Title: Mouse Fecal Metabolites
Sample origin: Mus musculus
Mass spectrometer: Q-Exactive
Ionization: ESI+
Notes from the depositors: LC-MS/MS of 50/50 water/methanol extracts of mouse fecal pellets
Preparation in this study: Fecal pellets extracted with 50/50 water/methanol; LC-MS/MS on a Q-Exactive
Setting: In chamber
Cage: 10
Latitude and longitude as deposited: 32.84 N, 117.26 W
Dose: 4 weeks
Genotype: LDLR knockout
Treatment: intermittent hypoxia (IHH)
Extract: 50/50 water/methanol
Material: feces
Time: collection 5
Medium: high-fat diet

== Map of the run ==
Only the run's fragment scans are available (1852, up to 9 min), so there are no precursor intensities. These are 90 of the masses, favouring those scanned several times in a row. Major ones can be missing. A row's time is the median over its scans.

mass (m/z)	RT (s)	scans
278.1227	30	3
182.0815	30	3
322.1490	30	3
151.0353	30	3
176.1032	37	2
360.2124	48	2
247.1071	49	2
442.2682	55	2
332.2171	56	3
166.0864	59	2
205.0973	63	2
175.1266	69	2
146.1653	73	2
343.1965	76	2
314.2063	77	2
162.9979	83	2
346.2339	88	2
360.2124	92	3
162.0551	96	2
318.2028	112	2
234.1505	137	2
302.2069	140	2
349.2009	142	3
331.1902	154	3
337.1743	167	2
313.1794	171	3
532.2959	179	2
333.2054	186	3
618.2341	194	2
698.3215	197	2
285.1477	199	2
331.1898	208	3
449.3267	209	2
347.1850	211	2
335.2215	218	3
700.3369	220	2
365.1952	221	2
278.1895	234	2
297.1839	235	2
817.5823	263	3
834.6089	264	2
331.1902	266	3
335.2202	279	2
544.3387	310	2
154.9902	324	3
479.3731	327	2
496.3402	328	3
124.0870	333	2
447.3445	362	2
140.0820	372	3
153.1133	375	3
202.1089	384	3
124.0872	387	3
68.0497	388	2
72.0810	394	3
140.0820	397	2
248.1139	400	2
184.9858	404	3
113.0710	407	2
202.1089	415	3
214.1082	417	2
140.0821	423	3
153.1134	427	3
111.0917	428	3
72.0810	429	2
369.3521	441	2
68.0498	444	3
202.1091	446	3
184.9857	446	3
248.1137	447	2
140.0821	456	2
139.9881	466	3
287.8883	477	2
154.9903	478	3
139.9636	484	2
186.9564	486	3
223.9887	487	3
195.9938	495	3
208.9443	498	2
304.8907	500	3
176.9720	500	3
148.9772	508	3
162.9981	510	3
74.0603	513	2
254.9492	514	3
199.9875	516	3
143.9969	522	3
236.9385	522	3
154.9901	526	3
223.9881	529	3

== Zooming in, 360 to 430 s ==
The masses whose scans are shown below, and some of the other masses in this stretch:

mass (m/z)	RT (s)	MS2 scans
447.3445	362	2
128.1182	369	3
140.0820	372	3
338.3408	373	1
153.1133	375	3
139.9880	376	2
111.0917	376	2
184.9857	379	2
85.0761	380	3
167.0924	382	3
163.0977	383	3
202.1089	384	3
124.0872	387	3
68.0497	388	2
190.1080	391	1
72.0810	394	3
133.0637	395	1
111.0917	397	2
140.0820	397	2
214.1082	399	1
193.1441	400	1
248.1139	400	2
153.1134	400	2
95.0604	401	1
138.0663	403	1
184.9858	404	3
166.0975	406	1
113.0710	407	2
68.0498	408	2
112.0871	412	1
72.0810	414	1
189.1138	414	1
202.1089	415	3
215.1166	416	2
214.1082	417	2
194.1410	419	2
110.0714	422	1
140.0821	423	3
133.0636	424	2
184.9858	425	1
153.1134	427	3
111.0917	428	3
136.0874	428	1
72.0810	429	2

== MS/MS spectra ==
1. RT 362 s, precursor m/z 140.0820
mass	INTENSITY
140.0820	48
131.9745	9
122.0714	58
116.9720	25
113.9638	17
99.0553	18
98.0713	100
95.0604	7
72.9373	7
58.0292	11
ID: Likely formula C6H9N3O ([M+H]+, ion C6H10N3O+). Confidence 0.85.
Peak assignments: m/z 140.0820 C6H10N3O+ (precursor) | m/z 122.0714 C6H8N3+ (loss of H2O) | m/z 99.0553 C4H7N2O+ (loss of C2H3N) | m/z 98.0713 C4H8N3+ (loss of C2H2O) | m/z 95.0604 C5H7N2+ (loss of CH3NO) | m/z 58.0292 C2H4NO+ (loss of C4H6N2)

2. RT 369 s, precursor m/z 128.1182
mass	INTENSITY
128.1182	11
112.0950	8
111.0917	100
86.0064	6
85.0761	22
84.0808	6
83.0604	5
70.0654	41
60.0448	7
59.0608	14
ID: Composition C6H14N3+; not identified further. Confidence 1.00.
Peak assignments: m/z 128.1182 C6H14N3+ (precursor) | m/z 111.0917 C6H11N2+ (loss of NH3) | m/z 85.0761 C4H9N2+ (loss of C2H5N) | m/z 84.0808 C5H10N+ (loss of CH4N2) | m/z 83.0604 C4H7N2+ (loss of C2H7N) | m/z 70.0654 C4H8N+ (loss of C2H6N2) | m/z 59.0608 C2H7N2+ (loss of C4H7N)
Possible structures for C6H13N3 [M+H]+ (probability): 2-(2-methyl-4,5-dihydroimidazol-1-yl)ethanamine, CC1=NCCN1CCN 0.10 | something else 0.90

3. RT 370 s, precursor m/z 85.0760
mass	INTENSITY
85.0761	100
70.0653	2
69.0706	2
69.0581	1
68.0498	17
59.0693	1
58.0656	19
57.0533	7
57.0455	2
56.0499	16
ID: Composition C4H9N2+; not identified further. Confidence 0.92.
Peak assignments: m/z 85.0761 C4H9N2+ (precursor) | m/z 68.0498 C4H6N+ (loss of NH3) | m/z 58.0656 C3H8N+ (loss of HCN) | m/z 57.0455 C2H5N2+ (loss of C2H4) | m/z 56.0499 C3H6N+ (loss of CH3N)

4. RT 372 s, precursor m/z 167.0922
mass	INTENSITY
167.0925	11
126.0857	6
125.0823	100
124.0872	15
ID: Likely formula C7H10N4O ([M+H]+, ion C7H11N4O+). Confidence 0.95. Class: Organonitrogen compounds.
Peak assignments: m/z 167.0925 C7H11N4O+ (precursor) | m/z 125.0823 C5H9N4+ (loss of C2H2O) | m/z 124.0872 C6H10N3+ (loss of HNCO)
Possible structures for C7H10N4O [M+H]+ (probability): CC(=O)Nc1nc(C)nc(C)n1 (in silico) 0.06 | CC(=O)Nc1nnc(C)c(C)n1 (in silico) 0.05 | N-[6-(methylamino)pyrimidin-4-yl]acetamide, CNc1cc(NC(C)=O)ncn1 0.04 | something else 0.85

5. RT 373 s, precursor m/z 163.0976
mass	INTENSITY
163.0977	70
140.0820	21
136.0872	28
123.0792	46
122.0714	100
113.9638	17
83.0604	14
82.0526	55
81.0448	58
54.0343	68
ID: Composition C8H11N4+; not identified further. Confidence 1.00.
Peak assignments: m/z 163.0977 C8H11N4+ (precursor) | m/z 136.0872 C7H10N3+ (loss of HCN) | m/z 123.0792 C6H9N3+• | m/z 122.0714 C6H8N3+ (loss of C2H3N) | m/z 83.0604 C4H7N2+ (loss of C4H4N2) | m/z 81.0448 C4H5N2+ (loss of C4H6N2) | m/z 54.0343 C3H4N+

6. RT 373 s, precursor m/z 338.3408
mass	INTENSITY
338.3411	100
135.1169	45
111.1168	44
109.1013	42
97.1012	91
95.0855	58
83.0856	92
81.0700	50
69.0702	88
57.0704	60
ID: Lipid FA 22:1 amide (C22H43NO, [M+H]+), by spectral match. Belongs to fatty acid amide.
Peak assignments: m/z 338.3411 C22H44NO+ (precursor) | m/z 135.1169 C10H15+ | m/z 111.1168 C8H15+ | m/z 109.1013 C8H13+ | m/z 97.1012 C7H13+ | m/z 95.0855 C7H11+ | m/z 83.0856 C6H11+ | m/z 81.0700 C6H9+ | m/z 69.0702 C5H9+ | m/z 57.0704 C4H9+

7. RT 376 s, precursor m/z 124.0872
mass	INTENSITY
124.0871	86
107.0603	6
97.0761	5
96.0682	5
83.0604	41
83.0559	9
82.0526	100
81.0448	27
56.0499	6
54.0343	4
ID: Composition C6H10N3+; not identified further. Confidence 1.00.
Peak assignments: m/z 124.0871 C6H10N3+ (precursor) | m/z 107.0603 C6H7N2+ (loss of NH3) | m/z 97.0761 C5H9N2+ (loss of HCN) | m/z 83.0604 C4H7N2+ (loss of C2H3N) | m/z 81.0448 C4H5N2+ (loss of C2H5N) | m/z 56.0499 C3H6N+ (loss of C3H4N2) | m/z 54.0343 C3H4N+ (loss of C3H6N2)

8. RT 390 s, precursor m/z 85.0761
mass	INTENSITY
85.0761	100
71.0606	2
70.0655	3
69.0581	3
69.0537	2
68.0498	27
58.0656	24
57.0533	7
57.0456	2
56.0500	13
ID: Composition C4H9N2+; not identified further. Confidence 0.92.
Peak assignments: m/z 85.0761 C4H9N2+ (precursor) | m/z 71.0606 C3H7N2+ (loss of CH2) | m/z 68.0498 C4H6N+ (loss of NH3) | m/z 58.0656 C3H8N+ (loss of HCN) | m/z 57.0456 C2H5N2+ (loss of C2H4) | m/z 56.0500 C3H6N+ (loss of CH3N)

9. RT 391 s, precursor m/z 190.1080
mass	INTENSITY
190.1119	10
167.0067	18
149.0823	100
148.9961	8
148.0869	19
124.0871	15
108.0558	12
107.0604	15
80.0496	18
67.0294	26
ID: Composition C9H12N5+; not identified further. Confidence 0.99.
Peak assignments: m/z 149.0823 C7H9N4+ (loss of C2H3N) | m/z 148.0869 C8H10N3+ (loss of CH2N2) | m/z 124.0871 C6H10N3+ (loss of C3H2N2) | m/z 108.0558 C5H6N3+ (loss of C4H6N2) | m/z 107.0604 C6H7N2+ (loss of C3H5N3) | m/z 80.0496 C5H6N+ | m/z 67.0294 C3H3N2+

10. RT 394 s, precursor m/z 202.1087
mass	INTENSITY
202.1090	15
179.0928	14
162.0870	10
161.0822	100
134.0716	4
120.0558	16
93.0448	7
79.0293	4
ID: Composition C10H12N5+; not identified further. Confidence 0.99.
Peak assignments: m/z 202.1090 C10H12N5+ (precursor) | m/z 161.0822 C8H9N4+ (loss of C2H3N) | m/z 134.0716 C7H8N3+ (loss of C3H4N2) | m/z 120.0558 C6H6N3+ (loss of C4H6N2) | m/z 93.0448 C5H5N2+ | m/z 79.0293 C4H3N2+

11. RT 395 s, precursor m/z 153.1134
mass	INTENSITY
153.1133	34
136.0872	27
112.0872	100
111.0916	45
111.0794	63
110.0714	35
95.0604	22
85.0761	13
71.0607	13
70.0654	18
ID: Composition C7H13N4+; not identified further. Confidence 0.98.
Peak assignments: m/z 153.1133 C7H13N4+ (precursor) | m/z 136.0872 C7H10N3+ (loss of NH3) | m/z 112.0872 C5H10N3+ (loss of C2H3N) | m/z 111.0916 C6H11N2+ (loss of CH2N2) | m/z 110.0714 C5H8N3+ (loss of C2H5N) | m/z 95.0604 C5H7N2+ (loss of C2H6N2) | m/z 85.0761 C4H9N2+ (loss of C3H4N2) | m/z 71.0607 C3H7N2+ (loss of C4H6N2) | m/z 70.0654 C4H8N+ (loss of C3H5N3)

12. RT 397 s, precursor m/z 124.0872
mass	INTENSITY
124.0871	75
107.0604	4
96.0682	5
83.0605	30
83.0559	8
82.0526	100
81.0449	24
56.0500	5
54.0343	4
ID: Composition C6H10N3+; not identified further. Confidence 1.00.
Peak assignments: m/z 124.0871 C6H10N3+ (precursor) | m/z 107.0604 C6H7N2+ (loss of NH3) | m/z 83.0605 C4H7N2+ (loss of C2H3N) | m/z 81.0449 C4H5N2+ (loss of C2H5N) | m/z 56.0500 C3H6N+ (loss of C3H4N2) | m/z 54.0343 C3H4N+ (loss of C3H6N2)

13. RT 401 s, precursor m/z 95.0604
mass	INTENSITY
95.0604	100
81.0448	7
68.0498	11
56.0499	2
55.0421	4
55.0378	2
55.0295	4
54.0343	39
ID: Composition C5H7N2+; not identified further. Confidence 0.92.
Peak assignments: m/z 95.0604 C5H7N2+ (precursor) | m/z 81.0448 C4H5N2+ (loss of CH2) | m/z 68.0498 C4H6N+ (loss of HCN) | m/z 56.0499 C3H6N+ (loss of C2HN) | m/z 55.0295 C2H3N2+ (loss of C3H4) | m/z 54.0343 C3H4N+ (loss of C2H3N)

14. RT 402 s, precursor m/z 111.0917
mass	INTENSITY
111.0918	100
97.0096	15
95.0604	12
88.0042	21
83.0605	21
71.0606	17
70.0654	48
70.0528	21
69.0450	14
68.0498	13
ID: Composition C6H11N2+; not identified further. Confidence 1.00.
Peak assignments: m/z 111.0918 C6H11N2+ (precursor) | m/z 95.0604 C5H7N2+ (loss of CH4) | m/z 83.0605 C4H7N2+ (loss of C2H4) | m/z 71.0606 C3H7N2+ (loss of C3H4) | m/z 70.0654 C4H8N+ (loss of C2H3N) | m/z 69.0450 C3H5N2+ (loss of C3H6) | m/z 68.0498 C4H6N+ (loss of C2H5N)

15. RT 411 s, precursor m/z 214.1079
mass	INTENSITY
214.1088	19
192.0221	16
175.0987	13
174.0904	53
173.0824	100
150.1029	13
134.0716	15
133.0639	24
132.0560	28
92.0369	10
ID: Composition C11H12N5+; not identified further. Confidence 0.96.
Peak assignments: m/z 214.1088 C11H12N5+ (precursor) | m/z 175.0987 C9H11N4+ (loss of C2HN) | m/z 174.0904 C9H10N4+• | m/z 173.0824 C9H9N4+ (loss of C2H3N) | m/z 134.0716 C7H8N3+ (loss of C4H4N2) | m/z 133.0639 C7H7N3+• | m/z 132.0560 C7H6N3+ (loss of C4H6N2)

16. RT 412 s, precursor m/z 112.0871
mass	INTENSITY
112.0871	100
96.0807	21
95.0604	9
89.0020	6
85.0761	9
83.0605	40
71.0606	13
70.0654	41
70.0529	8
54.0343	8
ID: Composition C5H10N3+; not identified further. Confidence 1.00.
Peak assignments: m/z 112.0871 C5H10N3+ (precursor) | m/z 95.0604 C5H7N2+ (loss of NH3) | m/z 85.0761 C4H9N2+ (loss of HCN) | m/z 83.0605 C4H7N2+ (loss of CH3N) | m/z 71.0606 C3H7N2+ (loss of C2H3N) | m/z 70.0654 C4H8N+ (loss of CH2N2) | m/z 54.0343 C3H4N+ (loss of C2H6N2)

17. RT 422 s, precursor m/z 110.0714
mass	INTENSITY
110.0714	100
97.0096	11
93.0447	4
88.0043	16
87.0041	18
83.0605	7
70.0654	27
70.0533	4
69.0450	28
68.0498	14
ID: Composition C5H8N3+; not identified further. Confidence 1.00.
Peak assignments: m/z 110.0714 C5H8N3+ (precursor) | m/z 93.0447 C5H5N2+ (loss of NH3) | m/z 83.0605 C4H7N2+ (loss of HCN) | m/z 70.0654 C4H8N+ (loss of CN2) | m/z 69.0450 C3H5N2+ (loss of C2H3N) | m/z 68.0498 C4H6N+ (loss of CH2N2)

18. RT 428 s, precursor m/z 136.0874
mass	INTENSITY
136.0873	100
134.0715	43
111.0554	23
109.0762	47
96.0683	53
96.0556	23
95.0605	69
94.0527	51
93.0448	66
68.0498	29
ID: Composition C7H10N3+; not identified further. Confidence 1.00.
Peak assignments: m/z 136.0873 C7H10N3+ (precursor) | m/z 109.0762 C6H9N2+ (loss of HCN) | m/z 96.0556 C4H6N3+ (loss of C3H4) | m/z 95.0605 C5H7N2+ (loss of C2H3N) | m/z 94.0527 C5H6N2+• | m/z 93.0448 C5H5N2+ (loss of C2H5N) | m/z 68.0498 C4H6N+ (loss of C3H4N2)

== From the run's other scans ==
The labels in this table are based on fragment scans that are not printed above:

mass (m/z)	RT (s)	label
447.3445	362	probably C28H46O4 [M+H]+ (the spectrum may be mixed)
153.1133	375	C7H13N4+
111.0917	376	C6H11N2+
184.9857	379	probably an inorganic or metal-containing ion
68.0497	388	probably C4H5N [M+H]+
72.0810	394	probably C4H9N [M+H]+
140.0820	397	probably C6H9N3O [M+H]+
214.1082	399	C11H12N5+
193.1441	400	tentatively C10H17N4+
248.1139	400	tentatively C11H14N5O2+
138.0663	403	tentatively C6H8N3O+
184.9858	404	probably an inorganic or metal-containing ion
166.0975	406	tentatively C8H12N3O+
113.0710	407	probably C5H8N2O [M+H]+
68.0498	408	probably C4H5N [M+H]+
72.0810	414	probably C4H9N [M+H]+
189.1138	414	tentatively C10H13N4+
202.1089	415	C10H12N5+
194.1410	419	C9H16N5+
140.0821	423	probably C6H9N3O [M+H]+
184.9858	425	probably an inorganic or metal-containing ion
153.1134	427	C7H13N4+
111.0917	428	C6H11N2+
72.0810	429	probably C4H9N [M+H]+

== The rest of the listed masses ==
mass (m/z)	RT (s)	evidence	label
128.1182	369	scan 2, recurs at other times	C6H14N3+ (perhaps background, or a peak's tail)
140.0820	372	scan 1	probably C6H9N3O [M+H]+
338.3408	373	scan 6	putatively FA 22:1 amide, C22H43NO [M+H]+, usually a lab contaminant
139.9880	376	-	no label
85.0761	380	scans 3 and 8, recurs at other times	C4H9N2+ (perhaps background, or a peak's tail)
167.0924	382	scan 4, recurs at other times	probably C7H10N4O [M+H]+ (perhaps background, or a peak's tail)
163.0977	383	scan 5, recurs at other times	C8H11N4+ (perhaps background, or a peak's tail)
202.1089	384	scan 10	C10H12N5+
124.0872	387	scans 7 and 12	C6H10N3+
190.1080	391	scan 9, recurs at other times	C9H12N5+ (perhaps background, or a peak's tail)
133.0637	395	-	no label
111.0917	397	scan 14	C6H11N2+
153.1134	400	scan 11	C7H13N4+
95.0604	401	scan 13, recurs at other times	C5H7N2+ (perhaps background, or a peak's tail)
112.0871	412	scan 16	C5H10N3+
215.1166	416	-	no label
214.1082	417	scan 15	C11H12N5+
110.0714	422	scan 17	C5H8N3+
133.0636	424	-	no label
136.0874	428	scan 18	C7H10N3+